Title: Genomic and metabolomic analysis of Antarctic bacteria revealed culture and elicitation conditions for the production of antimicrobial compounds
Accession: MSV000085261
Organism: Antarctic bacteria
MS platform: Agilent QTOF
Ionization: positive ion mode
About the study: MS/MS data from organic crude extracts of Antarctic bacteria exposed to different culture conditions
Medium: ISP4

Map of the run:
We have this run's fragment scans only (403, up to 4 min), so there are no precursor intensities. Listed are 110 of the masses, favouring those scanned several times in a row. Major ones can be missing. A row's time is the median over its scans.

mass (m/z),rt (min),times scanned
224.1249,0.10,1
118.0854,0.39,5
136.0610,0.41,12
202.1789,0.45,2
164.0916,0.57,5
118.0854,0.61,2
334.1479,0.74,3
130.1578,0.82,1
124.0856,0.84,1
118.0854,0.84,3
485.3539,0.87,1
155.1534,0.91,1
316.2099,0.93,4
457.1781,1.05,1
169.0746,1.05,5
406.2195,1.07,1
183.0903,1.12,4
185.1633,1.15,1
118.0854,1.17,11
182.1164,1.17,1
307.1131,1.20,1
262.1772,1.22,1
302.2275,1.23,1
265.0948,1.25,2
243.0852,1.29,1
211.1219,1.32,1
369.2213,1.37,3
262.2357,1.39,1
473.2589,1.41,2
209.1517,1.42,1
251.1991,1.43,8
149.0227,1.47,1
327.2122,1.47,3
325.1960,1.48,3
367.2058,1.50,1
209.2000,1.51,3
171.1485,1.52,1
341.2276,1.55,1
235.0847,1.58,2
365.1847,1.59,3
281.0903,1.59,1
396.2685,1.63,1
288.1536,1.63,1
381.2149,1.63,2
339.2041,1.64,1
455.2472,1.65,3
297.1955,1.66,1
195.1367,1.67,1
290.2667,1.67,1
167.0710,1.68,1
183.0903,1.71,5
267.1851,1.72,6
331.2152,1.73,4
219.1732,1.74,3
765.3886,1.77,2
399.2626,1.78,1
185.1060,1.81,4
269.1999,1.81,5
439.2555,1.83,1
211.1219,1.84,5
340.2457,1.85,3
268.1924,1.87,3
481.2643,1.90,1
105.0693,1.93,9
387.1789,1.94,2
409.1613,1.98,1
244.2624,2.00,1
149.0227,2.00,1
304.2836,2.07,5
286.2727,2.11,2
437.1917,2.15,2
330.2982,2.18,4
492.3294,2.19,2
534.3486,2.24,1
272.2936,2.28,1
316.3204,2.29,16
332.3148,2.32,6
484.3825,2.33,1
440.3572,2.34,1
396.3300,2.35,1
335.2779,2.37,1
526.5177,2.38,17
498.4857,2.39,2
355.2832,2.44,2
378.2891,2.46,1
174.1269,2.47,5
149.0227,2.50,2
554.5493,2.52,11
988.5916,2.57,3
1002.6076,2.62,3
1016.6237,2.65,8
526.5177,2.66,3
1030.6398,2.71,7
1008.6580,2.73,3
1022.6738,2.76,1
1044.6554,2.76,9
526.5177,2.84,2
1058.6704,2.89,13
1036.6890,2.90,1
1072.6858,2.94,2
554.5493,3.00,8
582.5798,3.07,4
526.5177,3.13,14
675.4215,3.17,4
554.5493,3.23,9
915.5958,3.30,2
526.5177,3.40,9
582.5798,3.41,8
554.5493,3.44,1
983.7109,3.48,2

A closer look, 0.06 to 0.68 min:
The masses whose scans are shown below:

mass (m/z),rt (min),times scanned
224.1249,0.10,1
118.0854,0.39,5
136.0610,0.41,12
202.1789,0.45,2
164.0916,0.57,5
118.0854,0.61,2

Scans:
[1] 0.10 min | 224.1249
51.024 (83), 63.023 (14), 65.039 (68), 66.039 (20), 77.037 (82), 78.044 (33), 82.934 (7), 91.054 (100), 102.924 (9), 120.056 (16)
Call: Best ion formula, uncertain: C12H18NO3+. This scan alone may not settle the call.
Peak assignments: 51.024: C4H3+ | 63.023: C5H3+ | 65.039: C5H5+ | 77.037: C6H5+ | 91.054: C7H7+

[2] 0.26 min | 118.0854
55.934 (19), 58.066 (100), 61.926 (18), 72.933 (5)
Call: The ion is C5H12NO2+.
Peak assignments: 58.066: C3H8N+

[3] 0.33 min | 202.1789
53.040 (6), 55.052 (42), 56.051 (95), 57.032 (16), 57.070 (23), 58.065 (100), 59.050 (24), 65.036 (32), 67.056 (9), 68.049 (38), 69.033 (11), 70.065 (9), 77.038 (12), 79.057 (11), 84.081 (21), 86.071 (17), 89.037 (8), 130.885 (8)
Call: Likely formula C11H23NO2 ([M+H]+, ion C11H24NO2+).
Peak assignments: 53.040: C4H5+ | 56.051: C3H6N+ | 57.070: C4H9+ | 58.065: C3H8N+ | 59.050: C3H7O+ | 68.049: C4H6N+ | 69.033: C4H5O+ | 70.065: C4H8N+ | 77.038: C6H5+ | 84.081: C5H10N+
Chance of each structure for C11H23NO2 [M+H]+: 4-Hydroxy-1-(2-hydroxyethyl)-2,2,6,6-tetramethylpiperidine, CC1(C)CC(O)CC(C)(C)N1CCO, p=0.12 | something else, p=0.88

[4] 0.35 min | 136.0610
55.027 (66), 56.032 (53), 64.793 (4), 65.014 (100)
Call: The ion is C5H6N5+. Some main peaks are unassigned, so the spectrum may be mixed.

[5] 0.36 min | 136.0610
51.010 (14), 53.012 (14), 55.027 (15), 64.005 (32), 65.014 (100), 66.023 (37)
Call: The ion is C5H6N5+.
Peak assignments: 53.012: C2HN2+ | 55.027: C2H3N2+ | 65.014: C3HN2+

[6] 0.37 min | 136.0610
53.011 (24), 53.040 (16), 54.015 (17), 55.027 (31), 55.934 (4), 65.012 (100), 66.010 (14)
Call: The ion is C5H6N5+.
Peak assignments: 65.012: C3HN2+

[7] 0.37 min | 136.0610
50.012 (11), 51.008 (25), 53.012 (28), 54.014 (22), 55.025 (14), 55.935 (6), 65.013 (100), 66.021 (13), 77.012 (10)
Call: The ion is C5H6N5+.
Peak assignments: 53.012: C2HN2+ | 65.013: C3HN2+ | 77.012: C4HN2+

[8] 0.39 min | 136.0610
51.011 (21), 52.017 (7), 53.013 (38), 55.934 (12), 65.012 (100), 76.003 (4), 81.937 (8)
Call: The ion is C5H6N5+.
Peak assignments: 52.017: C3H2N+ | 53.013: C2HN2+ | 65.012: C3HN2+

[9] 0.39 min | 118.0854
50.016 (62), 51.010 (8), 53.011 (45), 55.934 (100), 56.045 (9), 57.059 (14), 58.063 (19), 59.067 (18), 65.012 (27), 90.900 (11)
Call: The ion is C5H12NO2+. This scan alone may not settle the call. Some main peaks are unassigned, so the spectrum may be mixed.

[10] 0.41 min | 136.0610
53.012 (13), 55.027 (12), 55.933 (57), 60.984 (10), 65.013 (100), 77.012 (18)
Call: The ion is C5H6N5+.
Peak assignments: 53.012: C2HN2+ | 65.013: C3HN2+ | 77.012: C4HN2+

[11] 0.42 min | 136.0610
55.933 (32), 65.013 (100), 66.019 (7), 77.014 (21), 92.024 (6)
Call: The ion is C5H6N5+.
Peak assignments: 65.013: C3HN2+ | 77.014: C4HN2+ | 92.024: C4H2N3+

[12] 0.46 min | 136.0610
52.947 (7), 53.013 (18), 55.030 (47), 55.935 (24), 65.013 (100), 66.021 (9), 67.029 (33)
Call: The ion is C5H6N5+.
Peak assignments: 53.013: C2HN2+ | 55.030: C2H3N2+ | 65.013: C3HN2+ | 67.029: C3H3N2+

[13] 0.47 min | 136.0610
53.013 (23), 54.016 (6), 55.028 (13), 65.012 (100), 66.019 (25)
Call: The ion is C5H6N5+.
Peak assignments: 53.013: C2HN2+ | 55.028: C2H3N2+ | 65.012: C3HN2+

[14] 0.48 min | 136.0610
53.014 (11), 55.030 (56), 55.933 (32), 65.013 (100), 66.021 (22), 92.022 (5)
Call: The ion is C5H6N5+.
Peak assignments: 53.014: C2HN2+ | 55.030: C2H3N2+ | 65.013: C3HN2+

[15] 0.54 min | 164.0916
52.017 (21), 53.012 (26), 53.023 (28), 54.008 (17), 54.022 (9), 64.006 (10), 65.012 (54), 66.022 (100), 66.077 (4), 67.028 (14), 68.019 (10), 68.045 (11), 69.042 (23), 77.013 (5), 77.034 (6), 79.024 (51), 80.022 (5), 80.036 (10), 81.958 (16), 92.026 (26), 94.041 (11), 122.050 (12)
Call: [M+H]+ of C7H9N5, probably 6-dimethylaminopurine, CN(C)c1ncnc2nc[nH]c12.
Peak assignments: 52.017: C3H2N+ | 53.012: C2HN2+ | 65.012: C3HN2+ | 77.013: C4HN2+ | 94.041: C4H4N3+
Chance of each structure for C7H9N5 [M+H]+: 6-dimethylaminopurine, CN(C)c1ncnc2nc[nH]c12, p=0.84 | something else, p=0.16

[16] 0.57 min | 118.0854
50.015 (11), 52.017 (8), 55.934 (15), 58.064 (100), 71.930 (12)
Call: The ion is C5H12NO2+. Class: Carboxylic acids and derivatives.
Peak assignments: 52.017: C3H2N+ | 58.064: C3H8N+

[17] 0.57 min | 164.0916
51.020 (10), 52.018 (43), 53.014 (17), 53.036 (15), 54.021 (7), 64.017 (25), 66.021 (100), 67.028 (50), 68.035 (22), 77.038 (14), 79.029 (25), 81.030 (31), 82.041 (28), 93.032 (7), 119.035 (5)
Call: Likely formula C7H9N5 ([M+H]+, ion C7H10N5+).
Peak assignments: 52.018: C3H2N+ | 53.014: C2HN2+ | 64.017: C4H2N+ | 67.028: C3H3N2+ | 79.029: C4H3N2+ | 82.041: C3H4N3+ | 119.035: C5H3N4+
Chance of each structure for C7H9N5 [M+H]+: 6-dimethylaminopurine, CN(C)c1ncnc2nc[nH]c12, p=0.26 | N,N-dimethylpurin-4-amine, CN(C)C12N=CN=CC1=NC=N2, p=0.06 | something else, p=0.68

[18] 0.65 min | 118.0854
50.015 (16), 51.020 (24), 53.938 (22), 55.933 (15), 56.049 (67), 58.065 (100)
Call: The ion is C5H12NO2+.
Peak assignments: 56.049: C3H6N+ | 58.065: C3H8N+

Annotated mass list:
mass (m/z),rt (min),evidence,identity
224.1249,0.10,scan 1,tentatively C12H18NO3+
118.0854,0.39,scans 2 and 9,C5H12NO2+
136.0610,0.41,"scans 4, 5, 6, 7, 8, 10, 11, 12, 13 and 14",probably C5H6N5+ (the spectrum may be mixed)
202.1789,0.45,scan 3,probably C11H23NO2 [M+H]+
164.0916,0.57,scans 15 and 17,"likely 6-dimethylaminopurine, C7H9N5 [M+H]+"
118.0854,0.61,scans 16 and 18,C5H12NO2+